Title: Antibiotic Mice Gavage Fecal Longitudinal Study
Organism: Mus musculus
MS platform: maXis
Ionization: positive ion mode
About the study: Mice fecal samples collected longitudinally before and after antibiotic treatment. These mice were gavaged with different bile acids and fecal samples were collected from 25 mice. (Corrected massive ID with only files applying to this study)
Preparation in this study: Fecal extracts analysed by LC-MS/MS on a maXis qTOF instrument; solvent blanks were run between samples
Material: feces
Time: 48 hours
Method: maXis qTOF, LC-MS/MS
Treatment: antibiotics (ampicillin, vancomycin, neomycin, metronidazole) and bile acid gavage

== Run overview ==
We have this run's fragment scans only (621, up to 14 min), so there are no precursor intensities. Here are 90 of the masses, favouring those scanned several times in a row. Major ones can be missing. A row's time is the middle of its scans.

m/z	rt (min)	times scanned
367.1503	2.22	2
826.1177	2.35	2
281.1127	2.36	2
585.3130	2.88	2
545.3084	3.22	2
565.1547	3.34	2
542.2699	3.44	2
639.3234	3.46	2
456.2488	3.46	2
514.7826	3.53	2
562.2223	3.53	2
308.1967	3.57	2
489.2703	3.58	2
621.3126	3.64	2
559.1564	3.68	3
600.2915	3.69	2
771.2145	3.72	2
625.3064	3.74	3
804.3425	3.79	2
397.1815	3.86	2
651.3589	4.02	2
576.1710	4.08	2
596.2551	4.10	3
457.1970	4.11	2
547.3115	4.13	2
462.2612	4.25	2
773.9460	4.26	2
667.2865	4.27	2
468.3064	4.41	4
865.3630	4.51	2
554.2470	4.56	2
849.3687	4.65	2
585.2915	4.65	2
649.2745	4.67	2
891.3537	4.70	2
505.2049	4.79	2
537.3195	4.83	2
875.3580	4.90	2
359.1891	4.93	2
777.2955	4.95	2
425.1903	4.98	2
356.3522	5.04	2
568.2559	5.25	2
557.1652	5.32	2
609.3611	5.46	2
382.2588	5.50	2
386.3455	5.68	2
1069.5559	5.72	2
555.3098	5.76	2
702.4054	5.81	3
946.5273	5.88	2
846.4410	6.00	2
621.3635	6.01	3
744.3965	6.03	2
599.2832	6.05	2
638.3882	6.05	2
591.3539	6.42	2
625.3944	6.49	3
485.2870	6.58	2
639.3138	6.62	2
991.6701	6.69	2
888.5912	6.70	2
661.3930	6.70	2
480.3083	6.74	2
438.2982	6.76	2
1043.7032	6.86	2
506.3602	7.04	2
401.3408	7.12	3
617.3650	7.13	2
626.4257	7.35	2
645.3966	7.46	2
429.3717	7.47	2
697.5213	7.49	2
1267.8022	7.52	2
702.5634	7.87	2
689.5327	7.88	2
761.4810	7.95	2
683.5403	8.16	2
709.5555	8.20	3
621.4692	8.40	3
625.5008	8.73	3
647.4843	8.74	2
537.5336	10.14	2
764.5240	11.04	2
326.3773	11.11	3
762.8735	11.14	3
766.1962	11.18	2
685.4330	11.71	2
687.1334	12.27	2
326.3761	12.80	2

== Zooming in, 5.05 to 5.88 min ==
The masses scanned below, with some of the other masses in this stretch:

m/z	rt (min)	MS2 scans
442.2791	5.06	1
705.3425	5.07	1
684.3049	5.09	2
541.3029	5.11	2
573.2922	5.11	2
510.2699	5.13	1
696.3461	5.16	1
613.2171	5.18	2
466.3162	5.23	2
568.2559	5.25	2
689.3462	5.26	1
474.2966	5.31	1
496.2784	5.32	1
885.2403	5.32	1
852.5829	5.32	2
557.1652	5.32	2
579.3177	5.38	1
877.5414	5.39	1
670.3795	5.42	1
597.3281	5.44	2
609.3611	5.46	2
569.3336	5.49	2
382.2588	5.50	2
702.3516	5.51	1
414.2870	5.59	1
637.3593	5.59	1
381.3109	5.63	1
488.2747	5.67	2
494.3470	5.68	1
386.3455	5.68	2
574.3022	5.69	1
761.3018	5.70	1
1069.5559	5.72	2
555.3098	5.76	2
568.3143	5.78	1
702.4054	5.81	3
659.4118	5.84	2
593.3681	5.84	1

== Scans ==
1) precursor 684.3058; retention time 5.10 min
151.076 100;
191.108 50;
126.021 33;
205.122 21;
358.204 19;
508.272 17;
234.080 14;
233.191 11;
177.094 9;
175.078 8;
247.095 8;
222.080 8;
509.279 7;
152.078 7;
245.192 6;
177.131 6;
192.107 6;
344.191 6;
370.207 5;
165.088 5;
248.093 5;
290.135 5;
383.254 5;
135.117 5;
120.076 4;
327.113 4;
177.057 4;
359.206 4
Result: Best ion formula, uncertain: C33H50NO12S+.
Candidates for C33H49NO12S [M+H]+, with the chance of each:
  CC(=CCCC1(C)CCc2cc(OC3OC(C(=O)O)C(O)C(O)C3O)c(C)c(C)c2O1)CCC=C(C)CCC(=O)NCCS(=O)(=O)O (in silico): 14%
  something else: 86%
Peak assignments:
  126.021: C2H8NO3S+
  135.117: C10H15+
  151.076: C9H11O2+
  175.078: C8H15O2S+
  177.094: C8H17O2S+
  177.131: C9H21OS+
  205.122: C13H17O2+
  222.080: C8H16NO4S+
  233.191: C16H25O+
  234.080: C9H16NO4S+
  245.192: C14H29OS+
  247.095: C14H15O4+
  248.093: C13H14NO4+
  344.191: C13H30NO9+
  358.204: C18H32NO4S+
  508.272: C27H42NO6S+ (C6H8O6 lost)
  509.279: C24H45O9S+ (C9H5NO3 lost)

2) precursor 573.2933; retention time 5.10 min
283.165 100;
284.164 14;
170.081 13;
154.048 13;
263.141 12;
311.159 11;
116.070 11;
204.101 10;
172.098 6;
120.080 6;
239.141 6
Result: Best ion formula, uncertain: C29H41N4O8+. A better scan would help confirm this.
Peak assignments:
  116.070: C5H10NO2+
  120.080: C8H10N+
  154.048: C5H6N4O2+•
  170.081: C8H12NO3+
  172.098: C8H14NO3+
  204.101: C12H14NO2+
  263.141: C17H17N3+•
  283.165: C14H23N2O4+
  284.164: C18H22NO2+
  311.159: C15H23N2O5+

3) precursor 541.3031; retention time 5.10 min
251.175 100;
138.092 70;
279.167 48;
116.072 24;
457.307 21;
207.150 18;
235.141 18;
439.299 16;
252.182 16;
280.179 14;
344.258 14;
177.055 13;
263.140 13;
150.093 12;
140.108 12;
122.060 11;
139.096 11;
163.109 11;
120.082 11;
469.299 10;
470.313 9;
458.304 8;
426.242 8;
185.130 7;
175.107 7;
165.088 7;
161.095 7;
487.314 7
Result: Best ion formula, uncertain: C29H41N4O6+. A better scan would help confirm this.
Peak assignments:
  120.082: C8H10N+
  122.060: C7H8NO+
  138.092: C8H12NO+
  140.108: C8H14NO+
  177.055: C10H9O3+
  207.150: C12H19N2O+
  235.141: C8H19N4O4+
  251.175: C14H23N2O2+
  252.182: C14H24N2O2+•
  263.140: C14H19N2O3+
  279.167: C10H23N4O5+
  280.179: C15H24N2O3+•
  344.258: C22H34NO2+ (C7H7N3O4 lost)
  457.307: C27H41N2O4+ (C2N2O2 lost)

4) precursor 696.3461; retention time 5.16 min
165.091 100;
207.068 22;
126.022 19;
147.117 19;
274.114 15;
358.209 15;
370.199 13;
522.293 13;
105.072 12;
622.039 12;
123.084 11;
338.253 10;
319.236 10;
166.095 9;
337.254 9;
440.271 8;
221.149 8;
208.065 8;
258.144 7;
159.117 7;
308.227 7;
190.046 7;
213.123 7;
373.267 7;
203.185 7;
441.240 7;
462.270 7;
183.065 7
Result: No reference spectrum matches. No formula scored well. Small ions: 159.117 C12H15+, 147.117 C11H15+.

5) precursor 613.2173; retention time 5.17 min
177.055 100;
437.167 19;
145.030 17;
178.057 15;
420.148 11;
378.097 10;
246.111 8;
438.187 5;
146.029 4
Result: Best ion formula, uncertain: C34H33N2O9+.
Peak assignments:
  177.055: C10H9O3+
  378.097: C21H16NO6+
  420.148: C27H20N2O3+•
  437.167: C31H21N2O+
  438.187: C32H24NO+

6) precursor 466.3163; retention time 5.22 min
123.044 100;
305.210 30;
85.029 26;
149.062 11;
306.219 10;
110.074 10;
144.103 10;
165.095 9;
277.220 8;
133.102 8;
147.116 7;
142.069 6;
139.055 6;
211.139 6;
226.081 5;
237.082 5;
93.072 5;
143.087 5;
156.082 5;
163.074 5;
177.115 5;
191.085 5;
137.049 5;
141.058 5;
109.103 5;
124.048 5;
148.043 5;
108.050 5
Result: The ion is C26H44NO6+.
Peak assignments:
  85.029: C4H5O2+
  123.044: C7H7O2+
  133.102: C10H13+
  139.055: C11H7+
  156.082: C11H10N+
  191.085: C15H11+
  305.210: C19H29O3+ (C7H15NO3 lost)
  306.219: C19H30O3+•

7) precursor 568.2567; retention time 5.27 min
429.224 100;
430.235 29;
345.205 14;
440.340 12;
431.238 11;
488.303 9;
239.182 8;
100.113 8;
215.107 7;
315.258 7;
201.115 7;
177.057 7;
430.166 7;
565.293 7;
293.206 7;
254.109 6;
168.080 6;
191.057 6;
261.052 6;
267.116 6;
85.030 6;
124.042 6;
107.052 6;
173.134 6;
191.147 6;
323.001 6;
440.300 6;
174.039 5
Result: Ion C26H43NNaO9S+, likely [M+Na]+ of C26H43NO9S; structure open. This ion alone may not settle the call.
Peak assignments:
  107.052: C4H11OS+
  124.042: C3H10NO2S+
  173.134: C13H17+
  174.039: C6H8NO5+
  191.147: C10H23OS+
  429.224: C23H34NaO6+ (C3H9NO3S lost)

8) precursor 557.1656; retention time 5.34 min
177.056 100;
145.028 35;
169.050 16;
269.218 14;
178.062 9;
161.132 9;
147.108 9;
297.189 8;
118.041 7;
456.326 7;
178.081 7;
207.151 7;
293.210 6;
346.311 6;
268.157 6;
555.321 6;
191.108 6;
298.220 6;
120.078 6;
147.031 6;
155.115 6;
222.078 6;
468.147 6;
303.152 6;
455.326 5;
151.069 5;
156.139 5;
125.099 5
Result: Best ion formula, uncertain: C28H29O12+.

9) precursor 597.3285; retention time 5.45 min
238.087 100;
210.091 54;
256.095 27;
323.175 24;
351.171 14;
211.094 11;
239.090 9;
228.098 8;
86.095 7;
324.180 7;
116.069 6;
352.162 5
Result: Best ion formula, uncertain: C32H45N4O7+. This ion alone may not settle the call.
Peak assignments:
  210.091: C14H12NO+
  228.098: C9H14N3O4+
  238.087: C15H12NO2+
  323.175: C20H23N2O2+
  351.171: C21H23N2O3+

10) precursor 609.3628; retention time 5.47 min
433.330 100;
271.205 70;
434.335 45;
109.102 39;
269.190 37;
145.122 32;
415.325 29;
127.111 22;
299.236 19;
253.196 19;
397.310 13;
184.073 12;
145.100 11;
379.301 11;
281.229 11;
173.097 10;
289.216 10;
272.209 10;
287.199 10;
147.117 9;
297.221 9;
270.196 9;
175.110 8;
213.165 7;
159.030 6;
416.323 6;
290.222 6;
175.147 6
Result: Ion C33H53O10+, likely [M+H]+ of C33H52O10; structure open.
Peak assignments:
  109.102: C8H13+
  127.111: C8H15O+
  145.122: C8H17O2+
  147.117: C11H15+
  173.097: C12H13O+
  175.147: C13H19+
  253.196: C19H25+
  269.190: C19H25O+
  271.205: C19H27O+
  287.199: C19H27O2+
  289.216: C19H29O2+
  297.221: C21H29O+
  299.236: C21H31O+
  379.301: C27H39O+
  397.310: C27H41O2+
  433.330: C27H45O4+ (C6H8O6 lost)

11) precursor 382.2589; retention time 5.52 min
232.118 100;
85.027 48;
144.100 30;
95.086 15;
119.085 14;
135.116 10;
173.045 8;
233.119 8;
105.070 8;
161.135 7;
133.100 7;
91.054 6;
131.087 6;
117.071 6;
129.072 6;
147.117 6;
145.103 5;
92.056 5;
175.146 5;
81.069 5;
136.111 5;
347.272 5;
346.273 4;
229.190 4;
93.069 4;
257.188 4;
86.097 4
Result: The ion is C21H36NO5+. A better scan would help confirm this.
Peak assignments:
  91.054: C7H7+
  93.069: C7H9+
  95.086: C7H11+
  105.070: C8H9+
  117.071: C9H9+
  119.085: C9H11+
  147.117: C11H15+
  173.045: C7H9O5+
  232.118: C10H18NO5+ (C11H18 lost)

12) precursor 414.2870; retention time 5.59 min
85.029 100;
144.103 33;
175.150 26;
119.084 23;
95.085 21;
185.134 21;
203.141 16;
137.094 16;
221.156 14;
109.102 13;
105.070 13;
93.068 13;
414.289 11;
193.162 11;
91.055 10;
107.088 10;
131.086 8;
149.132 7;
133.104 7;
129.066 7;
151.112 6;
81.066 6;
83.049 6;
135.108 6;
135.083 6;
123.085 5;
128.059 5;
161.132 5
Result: [M+H]+ of CAR 15:2;O2, C22H39NO6 (rule-based lipid annotation). Only the carbons, unsaturation and extra oxygens of the chain are known.
Peak assignments:
  83.049: C5H7O+
  85.029: C4H5O2+
  91.055: C7H7+
  95.085: C7H11+
  105.070: C8H9+
  109.102: C8H13+
  131.086: C10H11+
  149.132: C11H17+
  151.112: C10H15O+
  161.132: C12H17+
  414.289: C22H40NO6+ (precursor)

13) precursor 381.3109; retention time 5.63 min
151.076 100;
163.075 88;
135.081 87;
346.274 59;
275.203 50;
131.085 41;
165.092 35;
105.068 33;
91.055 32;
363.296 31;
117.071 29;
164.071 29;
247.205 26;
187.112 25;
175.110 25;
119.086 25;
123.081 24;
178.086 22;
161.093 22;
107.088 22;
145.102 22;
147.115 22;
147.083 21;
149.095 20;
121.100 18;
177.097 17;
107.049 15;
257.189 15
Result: Best ion formula, uncertain: C22H41N2O3+.
Peak assignments:
  91.055: C7H7+
  107.049: C7H7O+
  119.086: C9H11+
  123.081: C8H11O+
  131.085: C10H11+
  135.081: C9H11O+
  145.102: C11H13+
  151.076: C9H11O2+
  163.075: C10H11O2+
  164.071: C9H10NO2+
  178.086: C10H12NO2+
  187.112: C13H15O+
  247.205: C17H27O+ (C5H14N2O2 lost)
  346.274: C22H36NO2+ (H2O + NH3 lost)

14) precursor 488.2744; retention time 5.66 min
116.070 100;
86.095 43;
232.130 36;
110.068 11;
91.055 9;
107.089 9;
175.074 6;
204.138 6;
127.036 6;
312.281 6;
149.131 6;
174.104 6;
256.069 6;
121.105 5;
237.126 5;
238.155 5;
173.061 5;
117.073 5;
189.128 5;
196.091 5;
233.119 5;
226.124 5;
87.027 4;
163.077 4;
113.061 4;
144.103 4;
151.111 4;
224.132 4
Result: Ion C26H38N3O6+, likely [M+H]+ of C26H37N3O6; structure open. Likely class: Carboxylic acids and derivatives. A better scan would help confirm this.
Peak assignments:
  91.055: C7H7+
  116.070: C5H10NO2+
  144.103: C7H14NO2+
  173.061: C11H9O2+
  189.128: C13H17O+
  204.138: C13H18NO+
  232.130: C9H18N3O4+
  238.155: C12H20N3O2+

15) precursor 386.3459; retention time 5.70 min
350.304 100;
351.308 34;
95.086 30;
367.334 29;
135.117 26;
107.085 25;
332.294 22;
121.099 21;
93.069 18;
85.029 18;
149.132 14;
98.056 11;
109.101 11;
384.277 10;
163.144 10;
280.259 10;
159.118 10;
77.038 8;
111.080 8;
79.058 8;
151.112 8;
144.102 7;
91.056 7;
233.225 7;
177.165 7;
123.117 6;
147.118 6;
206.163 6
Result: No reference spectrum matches. No formula scored well. Small ions: 163.144 C7H19N2O2+, 159.118 C12H15+, 151.112 C10H15O+, 144.102 C7H14NO2+, 135.117 C10H15+, 123.117 C9H15+, 109.101 C8H13+, 107.085 C8H11+, 95.086 C7H11+, 93.069 C7H9+, 85.029 C4H5O2+, 77.038 C6H5+.

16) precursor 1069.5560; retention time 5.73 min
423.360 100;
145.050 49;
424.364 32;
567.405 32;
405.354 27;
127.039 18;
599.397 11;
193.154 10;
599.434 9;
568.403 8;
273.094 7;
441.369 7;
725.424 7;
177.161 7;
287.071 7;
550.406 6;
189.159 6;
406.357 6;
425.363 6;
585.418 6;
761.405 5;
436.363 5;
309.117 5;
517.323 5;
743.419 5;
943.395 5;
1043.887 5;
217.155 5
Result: The ion is C54H85O21+.

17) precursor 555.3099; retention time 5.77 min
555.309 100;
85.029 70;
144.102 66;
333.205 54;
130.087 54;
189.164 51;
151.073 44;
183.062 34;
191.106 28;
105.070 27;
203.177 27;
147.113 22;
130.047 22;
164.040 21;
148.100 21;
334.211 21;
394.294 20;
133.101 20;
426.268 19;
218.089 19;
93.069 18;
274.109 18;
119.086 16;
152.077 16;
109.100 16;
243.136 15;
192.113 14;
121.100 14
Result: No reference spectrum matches. No formula scored well. Losses from the precursor: C5H7NO3 to 426.268. Small ions: 133.101 C10H13+, 130.087 C6H12NO2+, 121.100 C9H13+, 119.086 C9H11+, 109.100 C8H13+, 105.070 C8H9+, 85.029 C4H5O2+.

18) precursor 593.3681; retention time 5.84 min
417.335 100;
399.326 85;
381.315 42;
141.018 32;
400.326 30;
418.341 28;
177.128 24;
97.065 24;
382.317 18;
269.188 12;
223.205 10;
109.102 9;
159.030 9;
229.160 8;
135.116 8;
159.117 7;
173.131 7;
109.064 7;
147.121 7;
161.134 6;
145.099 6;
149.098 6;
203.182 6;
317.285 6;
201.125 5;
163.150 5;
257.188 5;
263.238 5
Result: Ion C33H53O9+, likely [M+H]+ of C33H52O9; structure open. Likely class: Steroids and steroid derivatives.
Peak assignments:
  97.065: C6H9O+
  109.064: C7H9O+
  109.102: C8H13+
  141.018: C6H5O4+
  159.030: C6H7O5+
  159.117: C12H15+
  177.128: C12H17O+
  223.205: C15H27O+
  229.160: C16H21O+
  263.238: C18H31O+
  317.285: C22H37O+
  381.315: C27H41O+
  399.326: C27H43O2+ (C6H10O7 lost)
  417.335: C27H45O3+ (C6H8O6 lost)

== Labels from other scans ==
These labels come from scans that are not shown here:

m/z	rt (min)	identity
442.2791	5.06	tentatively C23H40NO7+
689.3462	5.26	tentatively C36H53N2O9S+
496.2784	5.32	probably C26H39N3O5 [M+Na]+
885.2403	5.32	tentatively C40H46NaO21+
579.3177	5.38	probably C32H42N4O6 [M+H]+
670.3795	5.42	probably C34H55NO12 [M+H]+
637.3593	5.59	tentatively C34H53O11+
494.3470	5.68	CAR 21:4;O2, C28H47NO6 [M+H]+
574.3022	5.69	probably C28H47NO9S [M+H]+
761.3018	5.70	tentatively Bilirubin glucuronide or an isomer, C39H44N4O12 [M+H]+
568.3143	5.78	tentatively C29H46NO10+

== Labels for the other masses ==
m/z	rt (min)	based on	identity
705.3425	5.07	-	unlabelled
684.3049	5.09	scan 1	tentatively C33H50NO12S+
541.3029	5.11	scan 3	tentatively C29H41N4O6+
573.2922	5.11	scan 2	tentatively C29H41N4O8+
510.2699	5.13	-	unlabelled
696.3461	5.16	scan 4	unlabelled
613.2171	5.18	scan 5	tentatively C34H33N2O9+
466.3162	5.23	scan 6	C26H44NO6+
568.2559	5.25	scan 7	probably C26H43NO9S [M+Na]+
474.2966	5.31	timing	probably [M+H]+ of the molecule that gives 496.2784 (C26H39N3O5)
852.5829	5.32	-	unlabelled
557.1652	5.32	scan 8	tentatively C28H29O12+
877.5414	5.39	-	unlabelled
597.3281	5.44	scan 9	tentatively C32H45N4O7+
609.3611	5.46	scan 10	probably C33H52O10 [M+H]+
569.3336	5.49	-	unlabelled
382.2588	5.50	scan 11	probably C21H36NO5+
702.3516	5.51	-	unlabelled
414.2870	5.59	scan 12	CAR 15:2;O2, C22H39NO6 [M+H]+
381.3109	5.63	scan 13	tentatively C22H41N2O3+
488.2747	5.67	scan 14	probably C26H37N3O6 [M+H]+
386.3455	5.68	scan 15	unlabelled
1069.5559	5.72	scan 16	probably C54H85O21+
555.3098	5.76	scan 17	unlabelled
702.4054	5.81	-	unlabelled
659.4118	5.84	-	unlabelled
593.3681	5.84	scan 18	probably C33H52O9 [M+H]+

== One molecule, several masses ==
- At 5.32 min, 2 masses probably come from one molecule, C26H39N3O5: 496.2784 [M+Na]+ and 474.2966 [M+H]+.